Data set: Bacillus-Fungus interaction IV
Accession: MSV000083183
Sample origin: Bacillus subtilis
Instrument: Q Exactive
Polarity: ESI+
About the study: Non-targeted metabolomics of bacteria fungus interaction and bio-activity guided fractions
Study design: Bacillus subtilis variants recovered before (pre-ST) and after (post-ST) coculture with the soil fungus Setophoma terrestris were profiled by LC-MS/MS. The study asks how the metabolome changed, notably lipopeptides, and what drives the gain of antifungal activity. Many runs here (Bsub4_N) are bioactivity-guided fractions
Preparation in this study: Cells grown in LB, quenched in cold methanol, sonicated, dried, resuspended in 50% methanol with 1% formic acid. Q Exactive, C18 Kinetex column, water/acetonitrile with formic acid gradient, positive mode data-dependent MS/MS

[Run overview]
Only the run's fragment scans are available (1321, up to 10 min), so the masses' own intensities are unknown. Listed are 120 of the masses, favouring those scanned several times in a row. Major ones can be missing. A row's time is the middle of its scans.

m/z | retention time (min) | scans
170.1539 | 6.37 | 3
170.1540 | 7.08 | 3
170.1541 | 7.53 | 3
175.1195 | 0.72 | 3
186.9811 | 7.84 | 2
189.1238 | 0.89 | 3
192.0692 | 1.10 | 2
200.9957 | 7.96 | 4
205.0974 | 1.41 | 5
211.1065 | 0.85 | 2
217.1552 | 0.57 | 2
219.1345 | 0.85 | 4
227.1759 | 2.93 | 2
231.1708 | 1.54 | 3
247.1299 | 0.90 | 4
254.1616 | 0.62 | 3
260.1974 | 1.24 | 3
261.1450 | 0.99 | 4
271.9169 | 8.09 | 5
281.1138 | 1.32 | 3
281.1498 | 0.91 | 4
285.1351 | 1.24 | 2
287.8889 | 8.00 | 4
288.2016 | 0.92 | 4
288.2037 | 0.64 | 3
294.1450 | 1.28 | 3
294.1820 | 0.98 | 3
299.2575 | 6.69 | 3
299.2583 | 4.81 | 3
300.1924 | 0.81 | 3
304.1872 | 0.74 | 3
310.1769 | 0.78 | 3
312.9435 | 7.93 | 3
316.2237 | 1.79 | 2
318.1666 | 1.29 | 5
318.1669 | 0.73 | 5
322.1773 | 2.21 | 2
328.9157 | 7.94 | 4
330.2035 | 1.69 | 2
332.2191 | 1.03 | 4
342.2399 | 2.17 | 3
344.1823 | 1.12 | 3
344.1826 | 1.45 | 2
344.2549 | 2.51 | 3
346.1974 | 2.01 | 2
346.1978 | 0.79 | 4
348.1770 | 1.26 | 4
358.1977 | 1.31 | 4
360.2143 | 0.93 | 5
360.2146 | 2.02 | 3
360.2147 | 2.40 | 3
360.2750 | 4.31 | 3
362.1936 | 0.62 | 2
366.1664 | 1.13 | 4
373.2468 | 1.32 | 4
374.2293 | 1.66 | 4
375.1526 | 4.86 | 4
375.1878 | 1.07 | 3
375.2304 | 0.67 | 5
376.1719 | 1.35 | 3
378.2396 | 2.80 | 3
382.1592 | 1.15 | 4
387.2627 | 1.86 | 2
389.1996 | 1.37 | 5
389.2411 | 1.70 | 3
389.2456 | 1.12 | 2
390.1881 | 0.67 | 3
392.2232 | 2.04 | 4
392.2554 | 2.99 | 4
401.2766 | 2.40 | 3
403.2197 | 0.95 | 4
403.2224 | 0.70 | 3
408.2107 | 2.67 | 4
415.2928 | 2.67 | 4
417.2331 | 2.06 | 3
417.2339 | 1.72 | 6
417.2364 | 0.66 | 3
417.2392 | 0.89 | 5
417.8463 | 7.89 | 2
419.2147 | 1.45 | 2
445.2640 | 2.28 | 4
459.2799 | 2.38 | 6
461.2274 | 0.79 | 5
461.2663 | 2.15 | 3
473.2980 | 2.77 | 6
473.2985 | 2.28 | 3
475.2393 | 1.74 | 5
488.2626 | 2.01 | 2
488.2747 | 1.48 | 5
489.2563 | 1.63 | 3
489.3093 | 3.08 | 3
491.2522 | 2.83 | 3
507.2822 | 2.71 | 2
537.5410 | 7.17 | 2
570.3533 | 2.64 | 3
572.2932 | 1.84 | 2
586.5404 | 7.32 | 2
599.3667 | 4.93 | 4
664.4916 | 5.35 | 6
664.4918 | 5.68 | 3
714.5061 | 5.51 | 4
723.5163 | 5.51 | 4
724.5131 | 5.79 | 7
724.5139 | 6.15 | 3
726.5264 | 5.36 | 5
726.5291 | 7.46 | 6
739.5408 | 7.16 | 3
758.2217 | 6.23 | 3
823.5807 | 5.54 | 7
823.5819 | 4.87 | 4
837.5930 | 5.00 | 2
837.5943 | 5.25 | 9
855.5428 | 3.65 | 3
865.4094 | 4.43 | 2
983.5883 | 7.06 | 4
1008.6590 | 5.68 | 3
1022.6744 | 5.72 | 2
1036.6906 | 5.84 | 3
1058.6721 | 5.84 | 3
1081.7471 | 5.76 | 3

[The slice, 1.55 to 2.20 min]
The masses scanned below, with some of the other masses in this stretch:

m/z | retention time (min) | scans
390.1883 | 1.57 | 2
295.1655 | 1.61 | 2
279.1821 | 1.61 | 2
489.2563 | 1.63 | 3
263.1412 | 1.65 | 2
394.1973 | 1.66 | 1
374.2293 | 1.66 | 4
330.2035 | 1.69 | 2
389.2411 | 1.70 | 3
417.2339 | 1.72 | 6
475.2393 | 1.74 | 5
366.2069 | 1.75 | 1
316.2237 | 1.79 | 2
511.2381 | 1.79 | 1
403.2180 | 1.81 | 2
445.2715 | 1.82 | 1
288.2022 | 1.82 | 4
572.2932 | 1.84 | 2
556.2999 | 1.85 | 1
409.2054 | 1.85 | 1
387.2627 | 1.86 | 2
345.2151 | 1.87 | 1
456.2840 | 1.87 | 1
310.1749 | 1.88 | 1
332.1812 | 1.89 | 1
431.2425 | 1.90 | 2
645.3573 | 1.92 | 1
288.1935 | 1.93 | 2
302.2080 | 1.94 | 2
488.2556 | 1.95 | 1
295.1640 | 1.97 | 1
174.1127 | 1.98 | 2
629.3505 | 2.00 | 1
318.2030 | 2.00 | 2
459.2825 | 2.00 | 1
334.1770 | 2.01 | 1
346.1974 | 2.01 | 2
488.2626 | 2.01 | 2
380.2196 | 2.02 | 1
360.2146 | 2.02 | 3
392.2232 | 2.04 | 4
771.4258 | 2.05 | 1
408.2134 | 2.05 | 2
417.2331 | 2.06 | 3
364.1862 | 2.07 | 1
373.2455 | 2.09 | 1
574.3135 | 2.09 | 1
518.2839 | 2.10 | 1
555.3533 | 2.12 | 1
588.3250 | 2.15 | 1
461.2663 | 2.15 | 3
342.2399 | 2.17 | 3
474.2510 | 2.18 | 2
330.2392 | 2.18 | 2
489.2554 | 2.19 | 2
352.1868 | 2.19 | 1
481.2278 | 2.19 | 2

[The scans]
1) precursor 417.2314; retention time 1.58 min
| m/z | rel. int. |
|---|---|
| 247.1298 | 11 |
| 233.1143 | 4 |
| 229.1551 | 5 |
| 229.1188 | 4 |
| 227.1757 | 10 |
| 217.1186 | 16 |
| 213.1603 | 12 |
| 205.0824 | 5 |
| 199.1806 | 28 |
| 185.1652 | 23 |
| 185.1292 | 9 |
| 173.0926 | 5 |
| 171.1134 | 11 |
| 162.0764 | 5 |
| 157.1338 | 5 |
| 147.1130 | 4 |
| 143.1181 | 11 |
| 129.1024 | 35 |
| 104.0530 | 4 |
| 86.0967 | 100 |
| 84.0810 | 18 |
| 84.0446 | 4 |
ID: Ion C18H33N4O7+, likely [M+H]+ of C18H32N4O7; structure open. A better scan would help confirm this. (p = 0.76)

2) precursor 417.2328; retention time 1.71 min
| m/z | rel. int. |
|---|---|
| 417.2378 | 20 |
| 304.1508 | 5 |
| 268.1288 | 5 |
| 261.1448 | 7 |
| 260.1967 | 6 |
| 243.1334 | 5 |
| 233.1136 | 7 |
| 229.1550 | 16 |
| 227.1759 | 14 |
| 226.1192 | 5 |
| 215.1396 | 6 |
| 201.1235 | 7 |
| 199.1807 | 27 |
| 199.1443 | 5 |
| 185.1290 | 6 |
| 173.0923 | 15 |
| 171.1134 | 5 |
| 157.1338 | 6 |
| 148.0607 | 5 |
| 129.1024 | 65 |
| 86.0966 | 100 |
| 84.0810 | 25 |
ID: Ion C18H33N4O7+, likely [M+H]+ of C18H32N4O7; structure open. (p = 0.77)

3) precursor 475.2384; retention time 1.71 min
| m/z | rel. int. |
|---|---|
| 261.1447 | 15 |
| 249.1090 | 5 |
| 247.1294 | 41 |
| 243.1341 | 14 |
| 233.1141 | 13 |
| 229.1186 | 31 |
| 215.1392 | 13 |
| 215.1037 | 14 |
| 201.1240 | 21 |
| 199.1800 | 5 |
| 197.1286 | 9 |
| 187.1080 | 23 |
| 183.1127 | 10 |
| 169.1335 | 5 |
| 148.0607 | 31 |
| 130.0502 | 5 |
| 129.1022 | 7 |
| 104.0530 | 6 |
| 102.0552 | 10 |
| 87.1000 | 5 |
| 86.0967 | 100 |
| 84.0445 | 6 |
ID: Ion C20H35N4O9+, likely [M+H]+ of C20H34N4O9; structure open. (p = 0.91) Likely class: Polypeptides. A better scan would help confirm this.

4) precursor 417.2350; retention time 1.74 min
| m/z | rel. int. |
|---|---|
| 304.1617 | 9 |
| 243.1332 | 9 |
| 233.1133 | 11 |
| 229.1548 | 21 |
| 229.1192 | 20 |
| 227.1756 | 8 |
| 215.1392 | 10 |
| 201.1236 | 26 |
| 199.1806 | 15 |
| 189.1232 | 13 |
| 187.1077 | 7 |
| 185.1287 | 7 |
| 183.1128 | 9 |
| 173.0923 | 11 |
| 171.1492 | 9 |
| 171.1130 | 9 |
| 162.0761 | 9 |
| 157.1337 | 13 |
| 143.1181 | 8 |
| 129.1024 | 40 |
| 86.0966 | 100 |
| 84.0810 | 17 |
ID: Ion C18H33N4O7+, likely [M+H]+ of C18H32N4O7; structure open. (p = 0.75)

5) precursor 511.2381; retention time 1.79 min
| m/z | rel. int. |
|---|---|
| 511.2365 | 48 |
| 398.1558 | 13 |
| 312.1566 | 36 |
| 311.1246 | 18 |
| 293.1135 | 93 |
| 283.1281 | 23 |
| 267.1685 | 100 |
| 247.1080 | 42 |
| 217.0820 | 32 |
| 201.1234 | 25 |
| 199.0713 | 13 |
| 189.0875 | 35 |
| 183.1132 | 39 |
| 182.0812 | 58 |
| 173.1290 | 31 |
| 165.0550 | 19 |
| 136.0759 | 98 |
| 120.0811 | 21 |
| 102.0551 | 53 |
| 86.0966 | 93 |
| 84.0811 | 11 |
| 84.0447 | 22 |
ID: Fragments: 293.1135 C14H17N2O5+, 136.0759 C8H10NO+. Ion C23H35N4O9+, likely [M+H]+ of C23H34N4O9; structure open. (p = 0.99) Likely class: Polypeptides.

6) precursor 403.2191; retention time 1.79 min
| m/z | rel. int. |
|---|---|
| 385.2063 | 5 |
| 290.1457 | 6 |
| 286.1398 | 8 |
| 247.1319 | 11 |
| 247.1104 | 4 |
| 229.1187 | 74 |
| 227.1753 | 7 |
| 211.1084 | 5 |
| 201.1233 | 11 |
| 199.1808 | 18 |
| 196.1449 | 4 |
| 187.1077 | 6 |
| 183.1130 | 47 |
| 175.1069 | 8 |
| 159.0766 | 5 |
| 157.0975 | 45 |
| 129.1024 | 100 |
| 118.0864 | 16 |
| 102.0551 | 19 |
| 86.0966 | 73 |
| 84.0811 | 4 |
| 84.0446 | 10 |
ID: Fragment formulas: 229.1187 C10H17N2O4+, 183.1130 C9H15N2O2+, 157.0975 C7H13N2O2+, 129.1024 C6H13N2O+, 102.0551 C4H8NO2+, 86.0966 C5H12N+. Best ion formula, uncertain: C17H31N4O7+. (p = 0.77)

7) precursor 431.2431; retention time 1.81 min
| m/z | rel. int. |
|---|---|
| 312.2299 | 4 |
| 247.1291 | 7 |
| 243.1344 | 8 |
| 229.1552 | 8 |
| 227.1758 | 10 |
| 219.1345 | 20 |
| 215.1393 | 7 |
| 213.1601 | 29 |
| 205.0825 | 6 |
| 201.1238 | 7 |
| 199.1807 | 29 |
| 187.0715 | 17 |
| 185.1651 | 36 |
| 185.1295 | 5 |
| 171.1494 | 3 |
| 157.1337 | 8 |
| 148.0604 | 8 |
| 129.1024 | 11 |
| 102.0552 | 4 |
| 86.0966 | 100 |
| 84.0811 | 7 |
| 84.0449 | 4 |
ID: Small ions: 86.0966 C5H12N+, 84.0811 C5H10N+. Commonly read as 86.0966 (leucine or isoleucine immonium), though other structures fit.

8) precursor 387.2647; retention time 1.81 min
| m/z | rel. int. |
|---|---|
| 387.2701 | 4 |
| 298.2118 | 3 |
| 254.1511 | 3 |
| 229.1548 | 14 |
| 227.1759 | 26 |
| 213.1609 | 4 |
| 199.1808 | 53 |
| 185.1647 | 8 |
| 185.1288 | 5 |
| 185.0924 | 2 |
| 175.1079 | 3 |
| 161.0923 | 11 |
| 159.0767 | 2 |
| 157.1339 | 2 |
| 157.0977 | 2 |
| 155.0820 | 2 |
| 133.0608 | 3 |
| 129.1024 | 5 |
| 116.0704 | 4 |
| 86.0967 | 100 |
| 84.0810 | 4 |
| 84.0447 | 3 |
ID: Small ions: 86.0967 C5H12N+. Commonly read as 86.0967 (leucine or isoleucine immonium), though other structures fit. Formula candidates: C23H35N2O3+, score 0.64. The first would be C23H34N2O3 as [M+H]+.

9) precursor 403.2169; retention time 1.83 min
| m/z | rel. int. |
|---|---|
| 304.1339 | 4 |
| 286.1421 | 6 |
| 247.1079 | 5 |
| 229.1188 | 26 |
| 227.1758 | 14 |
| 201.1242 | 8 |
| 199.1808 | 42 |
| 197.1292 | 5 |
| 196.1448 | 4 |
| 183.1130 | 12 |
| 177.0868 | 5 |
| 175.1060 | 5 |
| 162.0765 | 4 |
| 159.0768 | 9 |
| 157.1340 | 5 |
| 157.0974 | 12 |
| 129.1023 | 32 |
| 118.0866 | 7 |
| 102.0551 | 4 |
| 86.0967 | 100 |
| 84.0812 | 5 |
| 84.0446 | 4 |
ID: Best ion formula, uncertain: C17H31N4O7+. A better scan would help confirm this. (p = 0.69)

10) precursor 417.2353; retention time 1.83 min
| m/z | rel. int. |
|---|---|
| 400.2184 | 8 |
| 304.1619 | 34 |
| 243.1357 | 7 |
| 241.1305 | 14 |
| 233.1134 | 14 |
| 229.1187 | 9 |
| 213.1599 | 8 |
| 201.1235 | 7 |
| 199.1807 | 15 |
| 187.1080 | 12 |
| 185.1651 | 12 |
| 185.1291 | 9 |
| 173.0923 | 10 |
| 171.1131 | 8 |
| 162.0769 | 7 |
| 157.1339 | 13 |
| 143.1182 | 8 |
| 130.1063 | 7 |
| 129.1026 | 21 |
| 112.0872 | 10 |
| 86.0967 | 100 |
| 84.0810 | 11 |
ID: Ion C18H33N4O7+, likely [M+H]+ of C18H32N4O7; structure open. A better scan would help confirm this. (p = 0.79).
Ranked candidates for C18H32N4O7 [M+H]+:
- CC(C)CC(NC(=O)C(CO)NC(=O)C1CCCN1C(=O)C(N)C(C)O)C(=O)O (in silico) (0.05)
- CCC(C)C(NC(=O)C(CO)NC(=O)C1CCCN1C(=O)C(N)C(C)O)C(=O)O (in silico) (0.05)
- none of these (0.90)

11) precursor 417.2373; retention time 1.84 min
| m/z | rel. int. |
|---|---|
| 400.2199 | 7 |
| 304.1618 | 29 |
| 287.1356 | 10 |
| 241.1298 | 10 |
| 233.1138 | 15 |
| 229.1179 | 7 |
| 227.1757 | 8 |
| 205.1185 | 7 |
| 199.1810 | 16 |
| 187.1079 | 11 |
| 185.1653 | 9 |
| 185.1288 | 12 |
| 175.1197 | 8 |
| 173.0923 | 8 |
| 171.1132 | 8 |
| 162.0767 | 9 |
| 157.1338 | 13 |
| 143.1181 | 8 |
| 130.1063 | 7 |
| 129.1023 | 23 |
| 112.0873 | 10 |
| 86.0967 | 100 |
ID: Small ions: 86.0967 C5H12N+. Commonly read as 86.0967 (leucine or isoleucine immonium), though other structures fit.

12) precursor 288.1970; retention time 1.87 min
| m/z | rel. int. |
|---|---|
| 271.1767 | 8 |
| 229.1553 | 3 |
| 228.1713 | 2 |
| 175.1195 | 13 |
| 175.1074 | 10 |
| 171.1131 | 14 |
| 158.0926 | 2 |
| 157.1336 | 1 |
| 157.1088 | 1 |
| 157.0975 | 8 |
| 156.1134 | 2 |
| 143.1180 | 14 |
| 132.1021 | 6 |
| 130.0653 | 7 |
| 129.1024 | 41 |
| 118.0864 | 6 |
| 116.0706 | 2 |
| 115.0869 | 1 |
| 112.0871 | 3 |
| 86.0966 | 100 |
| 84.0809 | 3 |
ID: Small ions: 130.0653 C9H8N+, 118.0864 C5H12NO2+, 86.0966 C5H12N+. Commonly read as 86.0966 (leucine or isoleucine immonium), though other structures fit.

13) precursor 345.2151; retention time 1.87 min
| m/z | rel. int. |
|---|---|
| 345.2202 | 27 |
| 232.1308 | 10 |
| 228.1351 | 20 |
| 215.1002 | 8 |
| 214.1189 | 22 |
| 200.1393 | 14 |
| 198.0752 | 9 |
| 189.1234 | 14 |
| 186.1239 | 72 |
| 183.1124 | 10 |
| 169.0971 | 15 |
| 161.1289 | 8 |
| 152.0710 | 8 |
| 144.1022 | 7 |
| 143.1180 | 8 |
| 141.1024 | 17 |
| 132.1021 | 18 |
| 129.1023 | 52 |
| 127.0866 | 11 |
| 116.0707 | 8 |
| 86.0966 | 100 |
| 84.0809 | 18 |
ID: Assigned ions: 186.1239 C8H16N3O2+, 86.0966 C5H12N+. Ion C15H29N4O5+, likely [M+H]+ of C15H28N4O5; structure open. (p = 0.95)

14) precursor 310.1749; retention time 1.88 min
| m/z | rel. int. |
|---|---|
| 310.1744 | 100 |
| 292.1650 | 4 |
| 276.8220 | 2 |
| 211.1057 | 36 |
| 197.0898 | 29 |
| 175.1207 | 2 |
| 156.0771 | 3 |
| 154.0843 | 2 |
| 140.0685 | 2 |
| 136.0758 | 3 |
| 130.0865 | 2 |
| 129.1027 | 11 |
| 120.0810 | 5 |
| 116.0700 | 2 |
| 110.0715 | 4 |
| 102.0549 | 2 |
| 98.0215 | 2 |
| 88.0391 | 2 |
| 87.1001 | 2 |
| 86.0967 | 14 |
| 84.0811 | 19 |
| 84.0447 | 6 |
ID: Mass differences fit H2O to 292.1650. Ion C13H25N3NaO4+, likely [M+Na]+ of C13H25N3O4; structure open. (p = 0.88).
Ranked candidates for C13H25N3O4 [M+Na]+:
- Ile-Gly-Val, CCC(C)C(N)C(=O)NCC(=O)NC(C(=O)O)C(C)C (0.12)
- none of these (0.88)

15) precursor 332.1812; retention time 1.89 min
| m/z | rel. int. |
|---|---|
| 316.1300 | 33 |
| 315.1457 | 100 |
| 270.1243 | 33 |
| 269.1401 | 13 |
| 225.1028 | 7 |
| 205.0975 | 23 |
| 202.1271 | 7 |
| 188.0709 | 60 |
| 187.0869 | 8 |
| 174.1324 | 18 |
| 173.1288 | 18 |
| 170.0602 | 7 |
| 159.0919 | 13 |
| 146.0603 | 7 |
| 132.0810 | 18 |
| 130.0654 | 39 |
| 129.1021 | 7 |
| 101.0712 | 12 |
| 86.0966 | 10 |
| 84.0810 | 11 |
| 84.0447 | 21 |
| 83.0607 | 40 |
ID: Small ions: 132.0810 C9H10N+, 130.0654 C9H8N+, 101.0712 C4H9N2O+, 84.0447 C4H6NO+, 83.0607 C4H7N2+. Commonly read as 130.0654 (indole methylene), 84.0447 (glutamate or glutamine fragment), though other structures fit.

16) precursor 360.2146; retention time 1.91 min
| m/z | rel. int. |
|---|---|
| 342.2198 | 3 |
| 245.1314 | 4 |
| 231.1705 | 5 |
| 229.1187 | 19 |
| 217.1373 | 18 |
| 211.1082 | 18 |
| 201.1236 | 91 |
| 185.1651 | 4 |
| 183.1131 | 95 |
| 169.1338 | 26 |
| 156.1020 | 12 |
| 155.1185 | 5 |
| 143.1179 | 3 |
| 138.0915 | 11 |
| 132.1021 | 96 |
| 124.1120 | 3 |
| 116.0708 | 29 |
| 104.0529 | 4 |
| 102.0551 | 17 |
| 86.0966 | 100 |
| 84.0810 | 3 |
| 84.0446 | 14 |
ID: Peaks explained: 201.1236 C9H17N2O3+, 183.1131 C9H15N2O2+, 132.1021 C6H14NO2+, 86.0966 C5H12N+. [M+H]+ of C16H29N3O6; a weak lead is Glu-Val-Leu, CC(C)CC(NC(=O)C(NC(=O)C(N)CCC(=O)O)C(C)C)C(=O)O or something close to it. (p = 0.52).
Ranked candidates for C16H29N3O6 [M+H]+:
- Glu-Val-Leu, CC(C)CC(NC(=O)C(NC(=O)C(N)CCC(=O)O)C(C)C)C(=O)O (0.36)
- Glu-Val-Ile, CCC(C)C(NC(=O)C(NC(=O)C(N)CCC(=O)O)C(C)C)C(=O)O (0.05)
- none of these (0.59)

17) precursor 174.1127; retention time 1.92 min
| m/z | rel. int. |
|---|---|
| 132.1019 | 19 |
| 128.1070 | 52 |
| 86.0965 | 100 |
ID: Mass differences fit C2H2O to 132.1019, CH2O2 to 128.1070. [M+H]+ of C8H15NO3; a weak lead is N-acetyl-l-leucine, CC(=O)NC(CC(C)C)C(=O)O or something close to it. (p = 0.63) Likely class: Carboxylic acids and derivatives.

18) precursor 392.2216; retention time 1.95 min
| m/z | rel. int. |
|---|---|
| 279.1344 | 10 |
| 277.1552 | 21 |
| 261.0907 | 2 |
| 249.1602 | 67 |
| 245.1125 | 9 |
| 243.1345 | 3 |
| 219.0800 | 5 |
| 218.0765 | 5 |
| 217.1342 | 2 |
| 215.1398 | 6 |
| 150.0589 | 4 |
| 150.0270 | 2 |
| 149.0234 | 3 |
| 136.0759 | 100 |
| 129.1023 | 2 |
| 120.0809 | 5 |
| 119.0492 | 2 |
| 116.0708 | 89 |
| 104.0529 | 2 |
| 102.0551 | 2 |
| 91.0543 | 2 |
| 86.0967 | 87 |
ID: Fragment formulas: 249.1602 C14H21N2O2+, 136.0759 C8H10NO+, 116.0708 C5H10NO2+, 86.0967 C5H12N+. Ion C20H30N3O5+, likely [M+H]+ of C20H29N3O5; structure open. (p = 0.97). Likely class: Carboxylic acids and derivatives.
Ranked candidates for C20H29N3O5 [M+H]+:
- Leu-Tyr-Pro, CC(C)CC(N)C(=O)NC(Cc1ccc(O)cc1)C(=O)N1CCCC1C(=O)O (0.20)
- Ile-Tyr-Pro, CCC(C)C(N)C(=O)NC(Cc1ccc(O)cc1)C(=O)N1CCCC1C(=O)O (0.11)
- none of these (0.69)

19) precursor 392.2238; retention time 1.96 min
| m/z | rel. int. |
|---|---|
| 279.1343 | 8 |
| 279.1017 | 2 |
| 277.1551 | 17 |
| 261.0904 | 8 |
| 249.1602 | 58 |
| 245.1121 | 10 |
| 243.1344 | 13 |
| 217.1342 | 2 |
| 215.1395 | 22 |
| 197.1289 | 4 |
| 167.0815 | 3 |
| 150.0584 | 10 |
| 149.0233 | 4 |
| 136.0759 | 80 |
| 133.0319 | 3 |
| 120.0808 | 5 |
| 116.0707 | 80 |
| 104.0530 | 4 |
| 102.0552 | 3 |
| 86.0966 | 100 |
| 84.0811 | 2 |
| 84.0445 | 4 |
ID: Small ions: 116.0707 C5H10NO2+, 86.0966 C5H12N+. Commonly read as 86.0966 (leucine or isoleucine immonium), though other structures fit.

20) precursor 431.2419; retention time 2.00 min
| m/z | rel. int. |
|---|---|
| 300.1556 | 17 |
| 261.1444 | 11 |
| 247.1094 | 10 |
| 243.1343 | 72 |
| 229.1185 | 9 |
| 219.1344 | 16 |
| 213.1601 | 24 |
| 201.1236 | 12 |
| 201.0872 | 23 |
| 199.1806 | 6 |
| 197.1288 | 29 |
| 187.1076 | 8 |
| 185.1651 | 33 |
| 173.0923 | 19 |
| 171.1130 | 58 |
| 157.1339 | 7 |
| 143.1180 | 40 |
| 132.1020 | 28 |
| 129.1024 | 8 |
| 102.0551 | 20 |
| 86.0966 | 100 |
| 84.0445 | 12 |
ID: Small ions: 102.0551 C4H8NO2+, 86.0966 C5H12N+, 84.0445 C4H6NO+. Commonly read as 86.0966 (leucine or isoleucine immonium), though other structures fit.

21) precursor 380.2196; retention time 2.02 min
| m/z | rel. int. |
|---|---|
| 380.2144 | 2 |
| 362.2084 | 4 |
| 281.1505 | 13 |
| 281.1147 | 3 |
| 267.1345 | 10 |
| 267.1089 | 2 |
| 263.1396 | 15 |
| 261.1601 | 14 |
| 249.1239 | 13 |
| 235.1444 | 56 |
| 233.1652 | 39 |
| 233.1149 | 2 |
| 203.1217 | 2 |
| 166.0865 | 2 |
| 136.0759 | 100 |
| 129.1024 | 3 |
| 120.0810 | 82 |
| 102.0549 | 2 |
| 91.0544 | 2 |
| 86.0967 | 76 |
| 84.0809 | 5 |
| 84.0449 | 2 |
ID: Ion C19H30N3O5+, likely [M+H]+ of C19H29N3O5; structure open. (p = 0.96). Likely class: Polypeptides.
Ranked candidates for C19H29N3O5 [M+H]+:
- Ile-Phe-Thr, CCC(C)C(N)C(=O)NC(Cc1ccccc1)C(=O)NC(C(=O)O)C(C)O (0.22)
- Leu-Phe-Thr, CC(C)CC(N)C(=O)NC(Cc1ccccc1)C(=O)NC(C(=O)O)C(C)O (0.19)
- none of these (0.59)

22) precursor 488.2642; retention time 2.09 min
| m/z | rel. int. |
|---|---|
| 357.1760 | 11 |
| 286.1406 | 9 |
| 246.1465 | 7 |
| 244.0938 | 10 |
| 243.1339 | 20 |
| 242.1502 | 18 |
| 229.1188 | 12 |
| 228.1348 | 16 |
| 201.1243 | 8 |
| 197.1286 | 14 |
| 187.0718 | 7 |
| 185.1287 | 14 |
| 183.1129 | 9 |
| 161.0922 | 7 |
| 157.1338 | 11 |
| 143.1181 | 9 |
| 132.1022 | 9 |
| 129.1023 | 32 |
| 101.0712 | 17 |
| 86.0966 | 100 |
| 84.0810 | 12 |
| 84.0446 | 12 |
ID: Small ions: 101.0712 C4H9N2O+, 86.0966 C5H12N+, 84.0810 C5H10N+, 84.0446 C4H6NO+. Commonly read as 86.0966 (leucine or isoleucine immonium), though other structures fit.

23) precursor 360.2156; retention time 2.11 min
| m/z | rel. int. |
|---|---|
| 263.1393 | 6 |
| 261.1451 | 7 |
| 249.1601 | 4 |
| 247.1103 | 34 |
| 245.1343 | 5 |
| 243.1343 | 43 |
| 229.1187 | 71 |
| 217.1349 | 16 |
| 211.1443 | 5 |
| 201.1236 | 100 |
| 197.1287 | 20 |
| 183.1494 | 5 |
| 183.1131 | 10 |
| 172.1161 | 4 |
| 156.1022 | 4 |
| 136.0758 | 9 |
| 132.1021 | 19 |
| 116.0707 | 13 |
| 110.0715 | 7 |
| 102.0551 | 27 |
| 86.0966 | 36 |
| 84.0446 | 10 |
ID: Best ion formula, uncertain: C16H30N3O6+. A better scan would help confirm this. (p = 0.56)

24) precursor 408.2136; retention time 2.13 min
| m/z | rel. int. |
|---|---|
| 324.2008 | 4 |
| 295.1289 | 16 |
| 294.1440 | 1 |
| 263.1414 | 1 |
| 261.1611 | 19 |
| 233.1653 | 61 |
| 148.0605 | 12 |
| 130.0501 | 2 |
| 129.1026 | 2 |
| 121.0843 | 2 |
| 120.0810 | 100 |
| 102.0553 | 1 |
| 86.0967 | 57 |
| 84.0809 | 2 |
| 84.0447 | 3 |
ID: Ion C20H30N3O6+, likely [M+H]+ of C20H29N3O6; structure open. (p = 1.00). Likely class: Polypeptides.
Ranked candidates for C20H29N3O6 [M+H]+:
- Leu-Phe-Glu, CC(C)CC(N)C(=O)NC(Cc1ccccc1)C(=O)NC(CCC(=O)O)C(=O)O (0.28)
- Ile-Phe-Glu, CCC(C)C(N)C(=O)NC(Cc1ccccc1)C(=O)NC(CCC(=O)O)C(=O)O (0.17)
- none of these (0.55)

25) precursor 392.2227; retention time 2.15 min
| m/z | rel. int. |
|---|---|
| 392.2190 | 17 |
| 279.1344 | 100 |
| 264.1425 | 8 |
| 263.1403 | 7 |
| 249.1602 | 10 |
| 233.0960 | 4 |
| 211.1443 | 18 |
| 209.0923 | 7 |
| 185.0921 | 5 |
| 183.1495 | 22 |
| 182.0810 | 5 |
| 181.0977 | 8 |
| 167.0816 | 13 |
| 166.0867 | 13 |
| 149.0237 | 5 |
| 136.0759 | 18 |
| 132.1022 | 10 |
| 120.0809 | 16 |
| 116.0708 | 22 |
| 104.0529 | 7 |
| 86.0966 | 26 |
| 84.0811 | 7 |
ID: Best ion formula, uncertain: C17H34N3O5S+. The call may need more than this one scan. (p = 0.53)

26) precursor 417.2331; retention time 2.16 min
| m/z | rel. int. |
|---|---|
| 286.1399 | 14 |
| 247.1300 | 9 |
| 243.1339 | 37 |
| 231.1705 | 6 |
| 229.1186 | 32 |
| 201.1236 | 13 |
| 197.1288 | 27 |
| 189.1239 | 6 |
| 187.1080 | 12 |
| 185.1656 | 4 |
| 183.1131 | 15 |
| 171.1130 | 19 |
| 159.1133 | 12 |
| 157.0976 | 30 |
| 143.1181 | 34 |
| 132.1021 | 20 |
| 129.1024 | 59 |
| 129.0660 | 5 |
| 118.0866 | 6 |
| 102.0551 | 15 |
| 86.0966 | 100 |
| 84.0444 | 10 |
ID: Peaks explained: 243.1339 C11H19N2O4+, 129.1024 C6H13N2O+, 86.0966 C5H12N+. Ion C18H33N4O7+, likely [M+H]+ of C18H32N4O7; structure open. (p = 0.85)

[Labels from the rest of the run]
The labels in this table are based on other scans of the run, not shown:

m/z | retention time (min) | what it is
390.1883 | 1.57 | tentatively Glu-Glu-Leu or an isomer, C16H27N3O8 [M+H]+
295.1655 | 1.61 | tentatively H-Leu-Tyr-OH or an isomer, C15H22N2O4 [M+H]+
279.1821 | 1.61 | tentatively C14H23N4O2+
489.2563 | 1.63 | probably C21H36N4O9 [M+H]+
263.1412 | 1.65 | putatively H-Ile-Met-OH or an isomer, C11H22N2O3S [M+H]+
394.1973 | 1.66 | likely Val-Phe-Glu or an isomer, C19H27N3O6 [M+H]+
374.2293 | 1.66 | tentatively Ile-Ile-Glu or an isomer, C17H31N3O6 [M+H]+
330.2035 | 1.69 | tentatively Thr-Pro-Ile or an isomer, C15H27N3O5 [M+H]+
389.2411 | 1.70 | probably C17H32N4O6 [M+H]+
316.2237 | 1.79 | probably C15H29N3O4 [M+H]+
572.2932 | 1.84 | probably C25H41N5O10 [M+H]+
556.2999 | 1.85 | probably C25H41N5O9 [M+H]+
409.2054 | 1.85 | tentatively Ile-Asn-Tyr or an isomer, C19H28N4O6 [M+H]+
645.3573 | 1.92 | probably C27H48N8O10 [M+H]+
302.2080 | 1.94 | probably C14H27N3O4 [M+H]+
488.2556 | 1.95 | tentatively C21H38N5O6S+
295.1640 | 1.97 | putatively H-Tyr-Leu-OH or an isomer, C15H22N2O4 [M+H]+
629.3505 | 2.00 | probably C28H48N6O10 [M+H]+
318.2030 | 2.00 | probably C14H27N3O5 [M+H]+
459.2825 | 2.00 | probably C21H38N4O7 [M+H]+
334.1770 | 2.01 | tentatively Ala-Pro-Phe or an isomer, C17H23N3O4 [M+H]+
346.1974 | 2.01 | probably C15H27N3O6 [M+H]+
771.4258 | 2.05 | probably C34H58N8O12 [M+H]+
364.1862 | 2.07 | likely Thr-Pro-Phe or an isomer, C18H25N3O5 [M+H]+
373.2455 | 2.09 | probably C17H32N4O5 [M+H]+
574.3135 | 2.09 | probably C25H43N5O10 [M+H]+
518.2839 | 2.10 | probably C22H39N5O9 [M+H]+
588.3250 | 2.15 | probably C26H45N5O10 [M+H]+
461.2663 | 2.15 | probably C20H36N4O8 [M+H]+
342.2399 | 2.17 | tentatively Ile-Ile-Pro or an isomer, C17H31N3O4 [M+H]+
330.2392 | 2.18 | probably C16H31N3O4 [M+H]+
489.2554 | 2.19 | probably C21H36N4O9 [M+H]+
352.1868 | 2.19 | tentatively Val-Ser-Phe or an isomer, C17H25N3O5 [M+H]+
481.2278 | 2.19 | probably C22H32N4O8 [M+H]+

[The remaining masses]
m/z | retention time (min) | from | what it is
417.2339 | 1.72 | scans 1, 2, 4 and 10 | probably C18H32N4O7 [M+H]+
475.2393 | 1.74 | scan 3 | probably C20H34N4O9 [M+H]+
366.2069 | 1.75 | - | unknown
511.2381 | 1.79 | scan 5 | probably C23H34N4O9 [M+H]+
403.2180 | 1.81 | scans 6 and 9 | tentatively C17H31N4O7+
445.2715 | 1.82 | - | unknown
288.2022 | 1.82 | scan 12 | unknown
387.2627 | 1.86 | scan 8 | unknown
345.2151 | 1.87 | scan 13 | probably C15H28N4O5 [M+H]+
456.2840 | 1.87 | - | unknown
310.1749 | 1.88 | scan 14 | probably C13H25N3O4 [M+Na]+
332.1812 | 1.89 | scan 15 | unknown
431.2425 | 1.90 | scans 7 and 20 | unknown
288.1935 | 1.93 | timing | probably [M+H]+ of the molecule that gives 310.1749 (C13H25N3O4)
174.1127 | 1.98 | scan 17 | tentatively N-acetyl-l-leucine or an isomer, C8H15NO3 [M+H]+
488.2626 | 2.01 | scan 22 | unknown
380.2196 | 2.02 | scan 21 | probably C19H29N3O5 [M+H]+
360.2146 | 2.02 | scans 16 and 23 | tentatively Glu-Val-Leu or an isomer, C16H29N3O6 [M+H]+
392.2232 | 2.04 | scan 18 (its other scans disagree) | probably C20H29N3O5 [M+H]+
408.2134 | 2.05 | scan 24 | probably C20H29N3O6 [M+H]+
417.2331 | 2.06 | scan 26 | probably C18H32N4O7 [M+H]+
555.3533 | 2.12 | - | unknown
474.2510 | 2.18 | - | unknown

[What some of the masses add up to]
- At 1.88 min, 2 masses probably come from one molecule, C13H25N3O4: 310.1749 [M+Na]+ and 288.1935 [M+H]+.